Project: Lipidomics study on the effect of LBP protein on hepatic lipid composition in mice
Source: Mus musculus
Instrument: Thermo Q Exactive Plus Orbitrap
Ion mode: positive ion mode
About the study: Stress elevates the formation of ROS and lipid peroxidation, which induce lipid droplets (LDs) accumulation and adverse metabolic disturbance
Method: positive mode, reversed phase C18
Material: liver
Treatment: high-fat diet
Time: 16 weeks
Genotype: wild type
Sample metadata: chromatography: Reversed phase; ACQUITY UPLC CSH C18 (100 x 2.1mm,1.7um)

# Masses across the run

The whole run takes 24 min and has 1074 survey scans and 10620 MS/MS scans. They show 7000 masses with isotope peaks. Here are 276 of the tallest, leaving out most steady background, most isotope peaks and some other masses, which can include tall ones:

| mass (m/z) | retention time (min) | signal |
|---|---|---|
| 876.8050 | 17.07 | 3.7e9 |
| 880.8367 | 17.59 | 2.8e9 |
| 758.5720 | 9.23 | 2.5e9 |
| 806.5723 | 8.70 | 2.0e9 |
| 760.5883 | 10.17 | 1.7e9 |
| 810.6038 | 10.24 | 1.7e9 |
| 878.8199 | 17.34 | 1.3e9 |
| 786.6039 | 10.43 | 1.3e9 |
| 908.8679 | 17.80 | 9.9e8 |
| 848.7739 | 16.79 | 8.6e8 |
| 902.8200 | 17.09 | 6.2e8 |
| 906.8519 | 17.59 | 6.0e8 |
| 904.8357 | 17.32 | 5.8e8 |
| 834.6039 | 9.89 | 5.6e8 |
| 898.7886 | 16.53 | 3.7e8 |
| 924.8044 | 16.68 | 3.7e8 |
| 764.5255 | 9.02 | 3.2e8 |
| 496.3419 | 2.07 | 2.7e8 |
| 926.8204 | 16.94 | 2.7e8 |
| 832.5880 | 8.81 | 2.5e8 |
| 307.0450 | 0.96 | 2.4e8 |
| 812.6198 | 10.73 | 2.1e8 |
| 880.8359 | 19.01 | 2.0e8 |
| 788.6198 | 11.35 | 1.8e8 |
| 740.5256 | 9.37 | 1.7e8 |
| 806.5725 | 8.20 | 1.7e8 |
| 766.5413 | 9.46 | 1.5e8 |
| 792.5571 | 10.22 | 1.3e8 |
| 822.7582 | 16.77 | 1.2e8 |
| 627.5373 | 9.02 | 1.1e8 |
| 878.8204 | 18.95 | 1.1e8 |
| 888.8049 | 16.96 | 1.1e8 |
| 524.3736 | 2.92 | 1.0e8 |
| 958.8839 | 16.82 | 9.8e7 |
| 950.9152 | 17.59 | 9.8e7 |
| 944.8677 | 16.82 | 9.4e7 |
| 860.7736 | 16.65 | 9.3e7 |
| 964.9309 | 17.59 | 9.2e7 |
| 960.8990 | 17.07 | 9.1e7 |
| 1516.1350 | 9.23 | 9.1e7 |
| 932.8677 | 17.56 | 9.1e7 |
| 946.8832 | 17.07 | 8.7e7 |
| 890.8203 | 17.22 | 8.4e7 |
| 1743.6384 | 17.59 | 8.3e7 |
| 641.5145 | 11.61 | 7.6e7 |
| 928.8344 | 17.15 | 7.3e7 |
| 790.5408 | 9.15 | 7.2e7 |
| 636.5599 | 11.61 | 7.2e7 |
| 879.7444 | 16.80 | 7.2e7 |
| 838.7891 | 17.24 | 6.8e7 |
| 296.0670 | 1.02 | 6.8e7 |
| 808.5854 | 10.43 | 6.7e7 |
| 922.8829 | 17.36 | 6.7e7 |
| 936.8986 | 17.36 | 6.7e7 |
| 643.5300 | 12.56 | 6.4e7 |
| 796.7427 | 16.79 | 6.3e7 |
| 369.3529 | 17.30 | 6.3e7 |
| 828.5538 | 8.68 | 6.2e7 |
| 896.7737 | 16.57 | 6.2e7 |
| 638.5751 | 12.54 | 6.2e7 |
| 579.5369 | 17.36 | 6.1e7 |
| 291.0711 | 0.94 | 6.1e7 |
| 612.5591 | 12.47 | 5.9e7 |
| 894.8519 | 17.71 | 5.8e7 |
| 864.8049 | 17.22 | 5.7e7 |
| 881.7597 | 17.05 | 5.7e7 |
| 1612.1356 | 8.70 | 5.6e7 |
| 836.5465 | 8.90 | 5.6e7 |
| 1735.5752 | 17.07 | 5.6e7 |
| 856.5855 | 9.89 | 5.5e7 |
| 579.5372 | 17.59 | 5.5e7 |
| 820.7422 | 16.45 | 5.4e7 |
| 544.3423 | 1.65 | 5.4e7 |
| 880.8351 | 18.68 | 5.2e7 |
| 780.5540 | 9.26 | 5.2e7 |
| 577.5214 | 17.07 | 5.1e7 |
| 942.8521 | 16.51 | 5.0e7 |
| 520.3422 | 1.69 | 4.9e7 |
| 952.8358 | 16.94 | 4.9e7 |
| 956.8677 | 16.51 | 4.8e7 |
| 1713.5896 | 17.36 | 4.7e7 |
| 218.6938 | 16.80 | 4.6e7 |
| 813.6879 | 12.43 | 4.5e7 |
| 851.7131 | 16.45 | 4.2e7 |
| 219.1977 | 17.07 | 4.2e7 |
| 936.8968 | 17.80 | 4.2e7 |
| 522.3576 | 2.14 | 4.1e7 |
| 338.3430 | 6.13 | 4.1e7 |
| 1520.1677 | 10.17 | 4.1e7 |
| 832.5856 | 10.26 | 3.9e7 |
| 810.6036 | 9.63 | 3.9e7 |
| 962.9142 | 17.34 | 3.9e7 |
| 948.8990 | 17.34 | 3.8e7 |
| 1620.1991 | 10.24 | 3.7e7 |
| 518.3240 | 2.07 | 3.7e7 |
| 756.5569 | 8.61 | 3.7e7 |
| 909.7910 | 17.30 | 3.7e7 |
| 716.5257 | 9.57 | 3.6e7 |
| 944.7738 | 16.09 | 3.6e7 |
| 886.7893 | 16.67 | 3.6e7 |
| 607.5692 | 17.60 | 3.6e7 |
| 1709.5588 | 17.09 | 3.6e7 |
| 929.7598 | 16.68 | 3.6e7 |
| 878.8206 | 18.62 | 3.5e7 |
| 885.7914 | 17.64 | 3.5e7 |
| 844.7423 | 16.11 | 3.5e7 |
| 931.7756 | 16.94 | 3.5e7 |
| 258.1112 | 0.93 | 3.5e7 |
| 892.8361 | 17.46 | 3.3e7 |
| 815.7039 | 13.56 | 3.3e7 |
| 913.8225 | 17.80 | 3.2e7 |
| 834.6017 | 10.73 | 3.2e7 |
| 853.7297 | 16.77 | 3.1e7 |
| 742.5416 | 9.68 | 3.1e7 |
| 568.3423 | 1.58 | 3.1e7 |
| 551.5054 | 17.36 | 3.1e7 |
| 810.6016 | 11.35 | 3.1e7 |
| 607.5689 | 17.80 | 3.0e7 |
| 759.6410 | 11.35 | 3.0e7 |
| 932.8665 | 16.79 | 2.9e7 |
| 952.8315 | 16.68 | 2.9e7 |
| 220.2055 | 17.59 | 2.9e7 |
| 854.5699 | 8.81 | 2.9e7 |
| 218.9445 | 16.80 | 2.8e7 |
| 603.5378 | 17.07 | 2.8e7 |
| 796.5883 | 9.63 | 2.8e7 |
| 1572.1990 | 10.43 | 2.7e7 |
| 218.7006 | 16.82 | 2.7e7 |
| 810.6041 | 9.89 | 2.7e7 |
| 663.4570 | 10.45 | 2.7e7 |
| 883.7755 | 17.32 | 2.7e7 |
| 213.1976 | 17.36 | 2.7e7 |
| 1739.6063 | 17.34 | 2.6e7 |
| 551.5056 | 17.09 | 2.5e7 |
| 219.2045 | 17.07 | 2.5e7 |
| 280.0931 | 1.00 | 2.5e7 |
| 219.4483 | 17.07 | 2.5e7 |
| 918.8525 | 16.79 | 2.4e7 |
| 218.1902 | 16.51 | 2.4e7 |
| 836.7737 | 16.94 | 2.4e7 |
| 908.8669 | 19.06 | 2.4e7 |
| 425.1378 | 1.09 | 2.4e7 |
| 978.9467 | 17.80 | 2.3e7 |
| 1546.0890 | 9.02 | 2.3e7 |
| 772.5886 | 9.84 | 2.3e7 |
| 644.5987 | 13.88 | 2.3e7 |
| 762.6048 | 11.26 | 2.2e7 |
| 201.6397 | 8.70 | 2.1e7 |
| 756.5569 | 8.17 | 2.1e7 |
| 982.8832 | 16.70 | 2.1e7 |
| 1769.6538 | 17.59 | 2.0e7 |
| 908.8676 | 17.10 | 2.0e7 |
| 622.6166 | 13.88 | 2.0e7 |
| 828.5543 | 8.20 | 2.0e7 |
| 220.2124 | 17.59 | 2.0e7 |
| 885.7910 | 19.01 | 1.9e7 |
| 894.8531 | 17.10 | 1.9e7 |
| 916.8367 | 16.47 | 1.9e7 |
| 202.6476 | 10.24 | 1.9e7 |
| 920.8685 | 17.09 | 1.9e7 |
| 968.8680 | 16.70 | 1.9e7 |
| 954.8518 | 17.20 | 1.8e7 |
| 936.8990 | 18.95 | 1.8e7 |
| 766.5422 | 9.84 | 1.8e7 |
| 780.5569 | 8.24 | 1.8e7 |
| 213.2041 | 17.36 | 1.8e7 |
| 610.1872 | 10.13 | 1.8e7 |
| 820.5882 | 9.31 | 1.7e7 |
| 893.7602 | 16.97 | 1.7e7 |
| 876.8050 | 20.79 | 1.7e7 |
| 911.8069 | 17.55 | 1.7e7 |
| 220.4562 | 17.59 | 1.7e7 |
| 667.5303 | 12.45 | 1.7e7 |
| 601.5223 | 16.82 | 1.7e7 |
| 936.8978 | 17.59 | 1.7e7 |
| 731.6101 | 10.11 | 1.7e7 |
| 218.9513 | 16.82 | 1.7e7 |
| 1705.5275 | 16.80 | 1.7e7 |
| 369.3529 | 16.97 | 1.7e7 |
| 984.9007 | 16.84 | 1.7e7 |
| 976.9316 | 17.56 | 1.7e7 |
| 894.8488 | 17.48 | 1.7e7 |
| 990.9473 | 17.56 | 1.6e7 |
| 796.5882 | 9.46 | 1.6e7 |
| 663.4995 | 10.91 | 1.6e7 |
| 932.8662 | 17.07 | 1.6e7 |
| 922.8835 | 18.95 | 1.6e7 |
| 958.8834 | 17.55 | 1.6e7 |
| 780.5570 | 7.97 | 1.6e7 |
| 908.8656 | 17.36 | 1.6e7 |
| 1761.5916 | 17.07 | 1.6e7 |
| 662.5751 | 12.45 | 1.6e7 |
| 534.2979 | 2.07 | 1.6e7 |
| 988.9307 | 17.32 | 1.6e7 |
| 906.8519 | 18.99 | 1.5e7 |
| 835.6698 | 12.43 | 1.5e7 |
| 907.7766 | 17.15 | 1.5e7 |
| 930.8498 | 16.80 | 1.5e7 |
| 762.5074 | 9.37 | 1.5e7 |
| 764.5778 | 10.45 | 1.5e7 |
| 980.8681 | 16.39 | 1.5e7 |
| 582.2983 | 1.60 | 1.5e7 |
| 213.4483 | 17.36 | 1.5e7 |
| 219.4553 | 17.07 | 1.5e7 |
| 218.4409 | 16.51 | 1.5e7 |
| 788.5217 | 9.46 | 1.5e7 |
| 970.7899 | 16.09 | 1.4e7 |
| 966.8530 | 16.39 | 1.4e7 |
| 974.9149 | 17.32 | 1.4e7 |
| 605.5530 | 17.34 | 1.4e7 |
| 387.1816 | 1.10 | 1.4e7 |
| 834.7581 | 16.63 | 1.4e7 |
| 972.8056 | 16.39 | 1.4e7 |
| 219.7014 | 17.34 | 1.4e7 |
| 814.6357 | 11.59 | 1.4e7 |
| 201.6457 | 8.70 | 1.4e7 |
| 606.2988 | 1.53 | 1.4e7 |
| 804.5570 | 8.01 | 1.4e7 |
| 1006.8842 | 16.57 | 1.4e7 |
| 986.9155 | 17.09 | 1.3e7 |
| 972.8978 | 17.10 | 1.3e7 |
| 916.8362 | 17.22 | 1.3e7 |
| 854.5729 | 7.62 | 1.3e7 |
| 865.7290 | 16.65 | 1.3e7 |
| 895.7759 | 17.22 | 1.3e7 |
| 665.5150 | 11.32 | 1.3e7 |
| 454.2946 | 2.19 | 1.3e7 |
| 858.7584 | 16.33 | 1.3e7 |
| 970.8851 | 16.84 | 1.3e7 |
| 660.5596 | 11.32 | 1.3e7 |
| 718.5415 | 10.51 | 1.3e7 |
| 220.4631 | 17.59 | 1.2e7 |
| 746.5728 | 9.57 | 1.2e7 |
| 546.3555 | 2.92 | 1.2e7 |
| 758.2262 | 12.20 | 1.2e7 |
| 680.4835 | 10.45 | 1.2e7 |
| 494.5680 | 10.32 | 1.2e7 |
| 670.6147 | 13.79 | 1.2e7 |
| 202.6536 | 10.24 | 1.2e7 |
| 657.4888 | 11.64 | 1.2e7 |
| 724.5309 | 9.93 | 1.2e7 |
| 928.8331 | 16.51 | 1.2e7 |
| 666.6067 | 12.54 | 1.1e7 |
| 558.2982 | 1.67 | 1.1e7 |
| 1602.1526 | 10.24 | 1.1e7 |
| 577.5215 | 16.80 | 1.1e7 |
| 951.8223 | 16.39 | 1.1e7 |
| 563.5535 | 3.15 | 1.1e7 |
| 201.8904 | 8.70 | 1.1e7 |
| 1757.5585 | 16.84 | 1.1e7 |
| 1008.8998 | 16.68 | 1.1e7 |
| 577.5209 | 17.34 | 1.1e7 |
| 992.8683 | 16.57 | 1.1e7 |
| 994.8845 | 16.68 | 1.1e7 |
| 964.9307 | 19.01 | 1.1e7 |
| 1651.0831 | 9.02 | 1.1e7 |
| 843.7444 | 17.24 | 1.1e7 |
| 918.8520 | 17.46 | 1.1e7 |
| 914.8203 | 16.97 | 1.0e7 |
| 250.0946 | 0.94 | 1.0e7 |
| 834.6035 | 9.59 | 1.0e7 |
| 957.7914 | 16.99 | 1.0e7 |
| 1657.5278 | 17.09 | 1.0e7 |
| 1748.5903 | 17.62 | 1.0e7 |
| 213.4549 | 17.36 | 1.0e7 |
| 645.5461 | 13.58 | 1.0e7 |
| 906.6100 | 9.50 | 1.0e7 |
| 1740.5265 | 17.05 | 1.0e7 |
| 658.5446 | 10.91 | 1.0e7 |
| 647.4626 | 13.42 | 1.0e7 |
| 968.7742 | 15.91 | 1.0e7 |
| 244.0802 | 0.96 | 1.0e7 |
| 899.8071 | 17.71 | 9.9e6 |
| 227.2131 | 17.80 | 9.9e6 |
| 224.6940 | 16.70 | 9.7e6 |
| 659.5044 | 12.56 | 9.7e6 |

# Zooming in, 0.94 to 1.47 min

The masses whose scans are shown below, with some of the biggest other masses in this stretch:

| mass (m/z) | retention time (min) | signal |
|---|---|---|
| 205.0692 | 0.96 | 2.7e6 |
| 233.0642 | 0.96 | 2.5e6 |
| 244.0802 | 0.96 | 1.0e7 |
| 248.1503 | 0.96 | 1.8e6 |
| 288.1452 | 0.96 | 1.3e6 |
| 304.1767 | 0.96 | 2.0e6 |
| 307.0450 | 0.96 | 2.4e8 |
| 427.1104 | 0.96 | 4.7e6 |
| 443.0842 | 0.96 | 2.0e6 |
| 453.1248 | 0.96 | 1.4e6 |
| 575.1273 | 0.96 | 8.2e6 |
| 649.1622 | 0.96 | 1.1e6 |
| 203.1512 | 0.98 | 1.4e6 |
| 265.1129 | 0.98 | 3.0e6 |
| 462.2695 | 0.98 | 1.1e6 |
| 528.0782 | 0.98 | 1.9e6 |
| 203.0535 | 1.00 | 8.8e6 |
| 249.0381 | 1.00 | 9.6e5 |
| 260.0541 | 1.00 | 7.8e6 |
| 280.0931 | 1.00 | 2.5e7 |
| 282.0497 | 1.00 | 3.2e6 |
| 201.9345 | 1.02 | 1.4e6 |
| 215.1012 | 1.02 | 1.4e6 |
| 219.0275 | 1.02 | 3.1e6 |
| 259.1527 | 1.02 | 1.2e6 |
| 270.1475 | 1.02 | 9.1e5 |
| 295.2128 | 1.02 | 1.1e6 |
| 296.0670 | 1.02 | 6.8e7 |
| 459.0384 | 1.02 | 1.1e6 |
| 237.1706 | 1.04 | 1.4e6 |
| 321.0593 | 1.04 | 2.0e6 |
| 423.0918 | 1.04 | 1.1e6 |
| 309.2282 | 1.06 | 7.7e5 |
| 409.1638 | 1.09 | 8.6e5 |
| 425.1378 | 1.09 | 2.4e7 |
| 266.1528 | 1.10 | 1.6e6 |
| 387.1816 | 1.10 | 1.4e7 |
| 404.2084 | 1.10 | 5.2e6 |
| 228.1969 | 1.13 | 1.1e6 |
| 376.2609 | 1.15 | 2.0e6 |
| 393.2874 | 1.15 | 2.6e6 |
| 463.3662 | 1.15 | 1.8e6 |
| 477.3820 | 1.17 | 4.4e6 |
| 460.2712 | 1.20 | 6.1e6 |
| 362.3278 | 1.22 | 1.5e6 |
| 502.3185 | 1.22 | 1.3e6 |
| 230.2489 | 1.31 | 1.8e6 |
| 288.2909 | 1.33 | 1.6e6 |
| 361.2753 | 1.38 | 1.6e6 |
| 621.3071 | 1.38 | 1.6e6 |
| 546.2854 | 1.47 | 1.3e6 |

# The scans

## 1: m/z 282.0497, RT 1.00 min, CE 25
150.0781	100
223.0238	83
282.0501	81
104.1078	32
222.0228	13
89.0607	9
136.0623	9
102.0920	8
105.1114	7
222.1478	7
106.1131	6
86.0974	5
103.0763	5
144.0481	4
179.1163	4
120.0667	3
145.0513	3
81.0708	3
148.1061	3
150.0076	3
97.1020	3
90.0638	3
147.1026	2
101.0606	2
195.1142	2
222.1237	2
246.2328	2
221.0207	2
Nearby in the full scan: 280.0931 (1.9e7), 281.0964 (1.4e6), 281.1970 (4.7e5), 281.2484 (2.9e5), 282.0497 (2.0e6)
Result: By mass alone: 103.0763 C5H11O2+, 102.0920 C5H12NO+, 89.0607 C4H9O2+.

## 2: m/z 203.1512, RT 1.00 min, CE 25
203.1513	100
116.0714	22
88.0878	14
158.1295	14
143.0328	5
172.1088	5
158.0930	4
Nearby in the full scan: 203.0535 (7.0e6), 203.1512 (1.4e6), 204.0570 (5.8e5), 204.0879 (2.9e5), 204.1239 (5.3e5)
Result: [M+H]+ of C8H18N4O2; best candidate, uncertain: Symmetric dimethylarginine, CN=C(NC)NCCCC(N)C(=O)O. The spectrum may be mixed.
Peaks: 88.0878 = C3H10N3+; 116.0714 = C5H10NO2+ loss of C3H9N3; 158.0930 = C6H12N3O2+ loss of C2H7N; 158.1295 = C7H16N3O+ loss of CH3NO; 172.1088 = C7H14N3O2+ loss of CH5N; 203.1513 = C8H19N4O2+ precursor
Possible structures for C8H18N4O2 [M+H]+ (probability): Symmetric dimethylarginine, CN=C(NC)NCCCC(N)C(=O)O: 51%; N,N-dimethylarginine, [H]N=C(NCCCC(N)C(=O)O)N(C)C: 12%; none of these: 37%

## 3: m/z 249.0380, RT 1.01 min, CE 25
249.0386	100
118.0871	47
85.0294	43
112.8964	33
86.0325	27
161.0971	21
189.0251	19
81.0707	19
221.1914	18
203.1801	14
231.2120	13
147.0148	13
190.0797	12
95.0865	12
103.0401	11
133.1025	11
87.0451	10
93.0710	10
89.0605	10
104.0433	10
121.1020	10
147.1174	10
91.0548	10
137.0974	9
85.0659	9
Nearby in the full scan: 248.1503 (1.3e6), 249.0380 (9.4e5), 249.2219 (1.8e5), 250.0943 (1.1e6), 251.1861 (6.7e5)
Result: By mass alone: 103.0401 C4H7O3+, 93.0710 C7H9+, 91.0548 C7H7+, 89.0605 C4H9O2+, 87.0451 C4H7O2+, 85.0294 C4H5O2+, 81.0707 C6H9+.

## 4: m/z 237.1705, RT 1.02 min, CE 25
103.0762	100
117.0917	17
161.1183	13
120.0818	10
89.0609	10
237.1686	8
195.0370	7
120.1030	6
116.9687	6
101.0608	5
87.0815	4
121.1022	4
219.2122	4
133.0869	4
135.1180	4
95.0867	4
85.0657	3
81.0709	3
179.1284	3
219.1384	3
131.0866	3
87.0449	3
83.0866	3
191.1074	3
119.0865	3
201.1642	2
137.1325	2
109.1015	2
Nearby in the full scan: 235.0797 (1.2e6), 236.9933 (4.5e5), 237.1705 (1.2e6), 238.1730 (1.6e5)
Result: Tentative formulas, best first: C11H25O5+ 0.59. The first would be C11H24O5 as [M+H]+. Assuming C11H25O5+: fragments: 161.1183 C8H17O3+, 121.1022 C9H13+, 117.0917 C6H13O2+, 103.0762 C5H11O2+, 101.0608 C5H9O2+, 89.0609 C4H9O2+, 87.0815 C5H11O+.

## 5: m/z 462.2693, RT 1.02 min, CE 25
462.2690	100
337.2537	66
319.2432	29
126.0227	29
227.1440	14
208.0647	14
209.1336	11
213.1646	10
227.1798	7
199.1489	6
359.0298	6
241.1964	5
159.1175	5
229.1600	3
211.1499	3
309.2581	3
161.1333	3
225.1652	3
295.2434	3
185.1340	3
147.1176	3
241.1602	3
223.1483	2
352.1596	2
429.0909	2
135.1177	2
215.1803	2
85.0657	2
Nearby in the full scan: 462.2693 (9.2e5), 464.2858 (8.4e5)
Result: Ion formula probably C26H40NO4S+.

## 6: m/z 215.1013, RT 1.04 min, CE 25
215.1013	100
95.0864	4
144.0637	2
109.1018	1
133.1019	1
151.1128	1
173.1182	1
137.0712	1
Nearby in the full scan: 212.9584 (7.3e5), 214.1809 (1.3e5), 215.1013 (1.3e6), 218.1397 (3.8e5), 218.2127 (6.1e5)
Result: No annotation.

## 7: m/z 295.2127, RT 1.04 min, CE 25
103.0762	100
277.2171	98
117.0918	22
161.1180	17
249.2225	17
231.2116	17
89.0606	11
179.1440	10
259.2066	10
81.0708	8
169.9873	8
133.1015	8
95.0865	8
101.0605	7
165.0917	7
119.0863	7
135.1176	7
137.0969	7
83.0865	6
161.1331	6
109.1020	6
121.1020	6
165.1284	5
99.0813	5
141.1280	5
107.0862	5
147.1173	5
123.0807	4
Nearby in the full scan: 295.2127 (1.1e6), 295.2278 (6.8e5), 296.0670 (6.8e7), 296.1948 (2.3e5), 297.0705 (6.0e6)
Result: Ion formula probably C14H31O6+.
Peaks: 81.0708 = C6H9+; 83.0865 = C6H11+; 89.0606 = C4H9O2+; 95.0865 = C7H11+; 99.0813 = C6H11O+; 101.0605 = C5H9O2+; 103.0762 = C5H11O2+; 107.0862 = C8H11+; 109.1020 = C8H13+; 117.0918 = C6H13O2+; 119.0863 = C9H11+; 121.1020 = C9H13+; 123.0807 = C8H11O+; 133.1015 = C10H13+; 135.1176 = C10H15+; 137.0969 = C9H13O+; 141.1280 = C9H17O+; 147.1173 = C11H15+; 161.1180 = C8H17O3+; 161.1331 = C12H17+; 165.1284 = C11H17O+; 179.1440 = C12H19O+

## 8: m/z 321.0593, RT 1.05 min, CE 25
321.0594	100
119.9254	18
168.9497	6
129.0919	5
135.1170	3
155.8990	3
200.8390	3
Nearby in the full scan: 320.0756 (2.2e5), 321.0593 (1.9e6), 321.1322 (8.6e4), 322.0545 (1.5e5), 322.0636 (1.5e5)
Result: Reads as inorganic or metal-containing ion.

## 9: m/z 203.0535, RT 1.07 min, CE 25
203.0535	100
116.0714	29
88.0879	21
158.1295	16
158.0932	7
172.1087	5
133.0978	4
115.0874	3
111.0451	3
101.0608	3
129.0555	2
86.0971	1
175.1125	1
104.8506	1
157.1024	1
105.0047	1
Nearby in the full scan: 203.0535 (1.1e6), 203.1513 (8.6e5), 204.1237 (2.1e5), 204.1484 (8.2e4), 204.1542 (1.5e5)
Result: Ion formula probably C6H12NaO6+.

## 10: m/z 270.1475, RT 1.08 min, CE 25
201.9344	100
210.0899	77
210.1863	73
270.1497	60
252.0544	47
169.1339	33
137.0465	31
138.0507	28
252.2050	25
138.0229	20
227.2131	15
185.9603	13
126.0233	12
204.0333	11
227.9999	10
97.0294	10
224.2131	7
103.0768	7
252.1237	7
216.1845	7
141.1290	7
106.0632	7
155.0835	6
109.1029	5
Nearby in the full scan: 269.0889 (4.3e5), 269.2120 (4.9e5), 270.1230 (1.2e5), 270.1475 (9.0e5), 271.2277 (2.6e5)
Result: By mass alone: 141.1290 C9H17O+, 103.0768 C5H11O2+, 97.0294 C5H5O2+.

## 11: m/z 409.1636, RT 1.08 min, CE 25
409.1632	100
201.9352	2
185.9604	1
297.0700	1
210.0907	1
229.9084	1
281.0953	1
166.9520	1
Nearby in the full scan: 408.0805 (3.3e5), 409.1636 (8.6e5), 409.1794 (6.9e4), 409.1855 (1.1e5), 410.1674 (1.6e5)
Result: Ion formula probably C22H26NaO6+. This scan alone may not settle the call.

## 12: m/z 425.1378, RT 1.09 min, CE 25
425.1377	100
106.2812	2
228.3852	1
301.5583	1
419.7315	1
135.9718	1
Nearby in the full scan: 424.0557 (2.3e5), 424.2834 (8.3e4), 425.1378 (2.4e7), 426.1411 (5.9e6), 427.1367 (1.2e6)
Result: Elutes with scan 11, and the two masses fit one molecule, C22H26O6, as [M+Na]+ there and [M+K]+ here. The ion is then C22H26KO6+.

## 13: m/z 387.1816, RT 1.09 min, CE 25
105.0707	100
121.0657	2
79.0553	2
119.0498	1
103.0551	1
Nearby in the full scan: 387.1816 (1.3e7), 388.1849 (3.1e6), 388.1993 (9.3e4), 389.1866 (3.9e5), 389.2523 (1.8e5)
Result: Comes out with scan 11, and the two masses fit one molecule, C22H26O6, as [M+Na]+ there and [M+H]+ here. The ion is then C22H27O6+.
Peaks: 105.0707 = C8H9+

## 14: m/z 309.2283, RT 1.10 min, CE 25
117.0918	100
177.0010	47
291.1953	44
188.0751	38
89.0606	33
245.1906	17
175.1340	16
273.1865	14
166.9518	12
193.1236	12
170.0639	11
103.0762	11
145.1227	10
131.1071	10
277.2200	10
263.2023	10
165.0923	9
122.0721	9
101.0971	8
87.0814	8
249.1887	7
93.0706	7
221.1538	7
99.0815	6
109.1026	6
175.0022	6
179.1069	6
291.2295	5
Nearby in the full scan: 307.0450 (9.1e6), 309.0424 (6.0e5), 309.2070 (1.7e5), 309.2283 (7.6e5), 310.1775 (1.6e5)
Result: Ion formula probably C15H33O6+. The spectrum may be mixed.

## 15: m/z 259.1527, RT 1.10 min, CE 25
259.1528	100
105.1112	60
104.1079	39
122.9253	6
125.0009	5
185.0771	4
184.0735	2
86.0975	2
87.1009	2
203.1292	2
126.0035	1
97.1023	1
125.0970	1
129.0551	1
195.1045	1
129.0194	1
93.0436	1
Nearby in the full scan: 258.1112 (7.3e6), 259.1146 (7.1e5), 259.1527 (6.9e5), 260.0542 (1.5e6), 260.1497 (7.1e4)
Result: Composition C11H24NaO5+; not identified further. This ion alone may not settle the call. The spectrum may be mixed.

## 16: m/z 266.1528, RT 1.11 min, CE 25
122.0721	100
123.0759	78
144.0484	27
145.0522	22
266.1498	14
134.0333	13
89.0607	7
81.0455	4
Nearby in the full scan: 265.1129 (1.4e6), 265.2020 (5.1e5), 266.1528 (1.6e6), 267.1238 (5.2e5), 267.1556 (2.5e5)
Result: Composition C13H25KNO2+; not identified further. This ion alone may not settle the call.

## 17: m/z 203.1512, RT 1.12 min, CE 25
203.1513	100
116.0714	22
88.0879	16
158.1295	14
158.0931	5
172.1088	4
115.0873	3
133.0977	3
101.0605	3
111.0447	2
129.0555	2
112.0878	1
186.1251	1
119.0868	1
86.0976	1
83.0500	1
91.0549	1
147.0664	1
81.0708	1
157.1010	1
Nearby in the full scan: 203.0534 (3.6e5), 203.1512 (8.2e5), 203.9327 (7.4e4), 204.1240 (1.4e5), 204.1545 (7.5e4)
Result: [M+H]+ of C8H18N4O2; best candidate, uncertain: Symmetric dimethylarginine, CN=C(NC)NCCCC(N)C(=O)O.
Peaks: 88.0879 = C3H10N3+; 101.0605 = C5H9O2+; 111.0447 = C6H7O2+; 115.0873 = C5H11N2O+ loss of C3H8N2O; 116.0714 = C5H10NO2+ loss of C3H9N3; 133.0977 = C5H13N2O2+ loss of C3H6N2; 158.0931 = C6H12N3O2+ loss of C2H7N; 158.1295 = C7H16N3O+ loss of CH3NO; 172.1088 = C7H14N3O2+ loss of CH5N; 203.1513 = C8H19N4O2+ precursor
Possible structures for C8H18N4O2 [M+H]+ (probability): Symmetric dimethylarginine, CN=C(NC)NCCCC(N)C(=O)O: 51%; N,N-dimethylarginine, [H]N=C(NCCCC(N)C(=O)O)N(C)C: 12%; none of these: 37%

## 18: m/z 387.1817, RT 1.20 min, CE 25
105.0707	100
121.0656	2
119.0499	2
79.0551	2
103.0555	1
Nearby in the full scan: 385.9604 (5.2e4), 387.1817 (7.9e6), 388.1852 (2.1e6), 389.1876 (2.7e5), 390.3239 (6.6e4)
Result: Elutes with scan 11, and the two masses fit one molecule, C22H26O6, as [M+Na]+ there and [M+H]+ here. That would make the ion C22H27O6+.
Peaks: 105.0707 = C8H9+

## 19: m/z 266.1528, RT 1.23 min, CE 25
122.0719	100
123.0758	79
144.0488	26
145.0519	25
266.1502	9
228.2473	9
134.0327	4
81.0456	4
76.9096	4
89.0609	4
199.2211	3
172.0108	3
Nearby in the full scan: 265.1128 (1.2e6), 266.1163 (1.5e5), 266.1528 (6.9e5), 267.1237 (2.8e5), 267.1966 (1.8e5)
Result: Composition C13H25KNO2+; not identified further. This ion alone may not settle the call.

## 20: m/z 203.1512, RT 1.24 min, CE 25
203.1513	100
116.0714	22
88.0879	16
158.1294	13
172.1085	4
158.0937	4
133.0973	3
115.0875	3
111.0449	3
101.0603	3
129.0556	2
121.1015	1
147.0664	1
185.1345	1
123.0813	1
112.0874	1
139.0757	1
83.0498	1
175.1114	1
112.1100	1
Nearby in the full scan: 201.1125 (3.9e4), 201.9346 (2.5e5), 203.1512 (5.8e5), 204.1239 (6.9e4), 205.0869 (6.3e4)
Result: [M+H]+ of C8H18N4O2; best candidate, uncertain: Symmetric dimethylarginine, CN=C(NC)NCCCC(N)C(=O)O.
Peaks: 88.0879 = C3H10N3+; 101.0603 = C5H9O2+; 111.0449 = C6H7O2+; 112.0874 = C5H10N3+ loss of C3H9NO2; 115.0875 = C5H11N2O+ loss of C3H8N2O; 116.0714 = C5H10NO2+ loss of C3H9N3; 133.0973 = C5H13N2O2+ loss of C3H6N2; 158.0937 = C6H12N3O2+ loss of C2H7N; 158.1294 = C7H16N3O+ loss of CH3NO; 172.1085 = C7H14N3O2+ loss of CH5N; 203.1513 = C8H19N4O2+ precursor
Possible structures for C8H18N4O2 [M+H]+ (probability): Symmetric dimethylarginine, CN=C(NC)NCCCC(N)C(=O)O: 50%; N,N-dimethylarginine, [H]N=C(NCCCC(N)C(=O)O)N(C)C: 12%; none of these: 38%

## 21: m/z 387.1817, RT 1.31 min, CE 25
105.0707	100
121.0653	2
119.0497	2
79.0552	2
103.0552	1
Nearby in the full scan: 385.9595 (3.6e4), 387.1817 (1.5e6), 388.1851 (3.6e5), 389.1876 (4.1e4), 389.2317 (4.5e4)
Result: This mass peaks at the same time as that of scan 11, and the two masses fit one molecule, C22H26O6, as [M+Na]+ there and [M+H]+ here. So this ion is probably C22H27O6+.
Peaks: 105.0707 = C8H9+

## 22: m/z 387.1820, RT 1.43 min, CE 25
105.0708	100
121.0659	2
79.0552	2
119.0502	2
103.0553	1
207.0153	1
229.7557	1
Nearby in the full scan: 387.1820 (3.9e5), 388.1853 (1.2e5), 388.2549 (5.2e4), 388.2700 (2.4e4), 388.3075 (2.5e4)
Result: This mass peaks at the same time as that of scan 11, and the two masses fit one molecule, C22H26O6, as [M+Na]+ there and [M+H]+ here. So this ion is probably C22H27O6+.
Peaks: 105.0708 = C8H9+

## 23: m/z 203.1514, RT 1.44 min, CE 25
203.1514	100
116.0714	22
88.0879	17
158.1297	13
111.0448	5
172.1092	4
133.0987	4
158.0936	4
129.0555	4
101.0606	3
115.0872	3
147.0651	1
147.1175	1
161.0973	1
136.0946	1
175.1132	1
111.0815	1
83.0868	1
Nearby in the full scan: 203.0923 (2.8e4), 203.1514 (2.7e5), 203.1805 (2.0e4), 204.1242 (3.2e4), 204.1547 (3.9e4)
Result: [M+H]+ of C8H18N4O2; best candidate, uncertain: Symmetric dimethylarginine, CN=C(NC)NCCCC(N)C(=O)O. Class: Carboxylic acids and derivatives.
Peaks: 83.0868 = C6H11+; 88.0879 = C3H10N3+; 101.0606 = C5H9O2+; 111.0448 = C6H7O2+; 115.0872 = C5H11N2O+ loss of C3H8N2O; 116.0714 = C5H10NO2+ loss of C3H9N3; 133.0987 = C5H13N2O2+ loss of C3H6N2; 158.0936 = C6H12N3O2+ loss of C2H7N; 158.1297 = C7H16N3O+ loss of CH3NO; 172.1092 = C7H14N3O2+ loss of CH5N; 203.1514 = C8H19N4O2+ precursor
Possible structures for C8H18N4O2 [M+H]+ (probability): Symmetric dimethylarginine, CN=C(NC)NCCCC(N)C(=O)O: 50%; N,N-dimethylarginine, [H]N=C(NCCCC(N)C(=O)O)N(C)C: 12%; none of these: 38%

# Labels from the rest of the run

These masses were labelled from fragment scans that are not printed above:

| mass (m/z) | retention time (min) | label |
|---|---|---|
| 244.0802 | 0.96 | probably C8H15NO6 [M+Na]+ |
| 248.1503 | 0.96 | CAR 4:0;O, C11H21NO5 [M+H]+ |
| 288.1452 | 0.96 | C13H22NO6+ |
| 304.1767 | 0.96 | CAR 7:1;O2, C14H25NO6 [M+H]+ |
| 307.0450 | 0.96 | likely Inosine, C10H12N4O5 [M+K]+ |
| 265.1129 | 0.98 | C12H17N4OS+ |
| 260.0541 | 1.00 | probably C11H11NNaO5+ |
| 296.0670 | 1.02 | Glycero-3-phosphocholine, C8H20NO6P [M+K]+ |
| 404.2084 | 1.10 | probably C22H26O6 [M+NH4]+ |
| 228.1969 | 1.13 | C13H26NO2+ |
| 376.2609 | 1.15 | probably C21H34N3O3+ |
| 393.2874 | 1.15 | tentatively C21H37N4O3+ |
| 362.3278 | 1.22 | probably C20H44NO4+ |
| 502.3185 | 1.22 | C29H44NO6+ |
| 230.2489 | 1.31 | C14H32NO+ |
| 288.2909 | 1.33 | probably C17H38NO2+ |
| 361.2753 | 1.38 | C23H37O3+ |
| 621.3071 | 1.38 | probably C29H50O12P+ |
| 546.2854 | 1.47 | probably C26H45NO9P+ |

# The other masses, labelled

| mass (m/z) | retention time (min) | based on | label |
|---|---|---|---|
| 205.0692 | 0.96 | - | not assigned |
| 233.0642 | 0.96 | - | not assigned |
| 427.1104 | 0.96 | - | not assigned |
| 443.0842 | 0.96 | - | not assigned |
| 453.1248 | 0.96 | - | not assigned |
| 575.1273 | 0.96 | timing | probably [2M+K]+ of the molecule that gives 307.0450 (likely Inosine) |
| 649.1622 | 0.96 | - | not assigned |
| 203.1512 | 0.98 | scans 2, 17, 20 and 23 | tentatively Symmetric dimethylarginine, C8H18N4O2 [M+H]+ (the spectrum may be mixed) |
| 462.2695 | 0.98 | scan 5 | tentatively C26H40NO4S+ |
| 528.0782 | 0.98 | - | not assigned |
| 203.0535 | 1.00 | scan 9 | tentatively C6H12NaO6+ |
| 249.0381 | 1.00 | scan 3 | not assigned |
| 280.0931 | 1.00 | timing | probably [M+Na]+ of the molecule that gives 296.0670 (Glycero-3-phosphocholine) |
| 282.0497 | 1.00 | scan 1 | not assigned |
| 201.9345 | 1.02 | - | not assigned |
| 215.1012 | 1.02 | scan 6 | not assigned |
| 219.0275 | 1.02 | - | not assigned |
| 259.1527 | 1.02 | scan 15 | probably C11H24NaO5+ (the spectrum may be mixed) |
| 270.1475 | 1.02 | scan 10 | not assigned |
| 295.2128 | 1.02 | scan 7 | tentatively C14H31O6+ |
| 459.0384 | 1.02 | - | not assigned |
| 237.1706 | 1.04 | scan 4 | not assigned |
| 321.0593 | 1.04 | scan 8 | probably an inorganic or metal-containing ion |
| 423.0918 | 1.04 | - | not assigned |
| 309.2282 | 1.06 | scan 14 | tentatively C15H33O6+ (the spectrum may be mixed) |
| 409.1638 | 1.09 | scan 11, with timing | probably [M+Na]+ of the molecule that gives 404.2084 (C22H26O6) |
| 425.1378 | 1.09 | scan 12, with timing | probably [M+K]+ of the molecule that gives 404.2084 (C22H26O6) |
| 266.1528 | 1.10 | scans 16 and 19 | probably C13H25KNO2+ |
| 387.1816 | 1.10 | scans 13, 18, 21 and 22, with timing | probably [M+H]+ of the molecule that gives 404.2084 (C22H26O6) |
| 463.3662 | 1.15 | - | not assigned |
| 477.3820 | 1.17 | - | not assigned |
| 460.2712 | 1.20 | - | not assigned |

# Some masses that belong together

- At 0.96 min, 2 masses probably come from one molecule, likely Inosine (C10H12N4O5): 307.0450 [M+K]+ and 575.1273 [2M+K]+.
- At 1.02 min, 2 masses probably come from one molecule, Glycero-3-phosphocholine (C8H20NO6P): 296.0670 [M+K]+ and 280.0931 [M+Na]+.
- At 1.10 min, 4 masses probably come from one molecule, C22H26O6: 404.2084 [M+NH4]+, 387.1816 [M+H]+, 409.1638 [M+Na]+ and 425.1378 [M+K]+.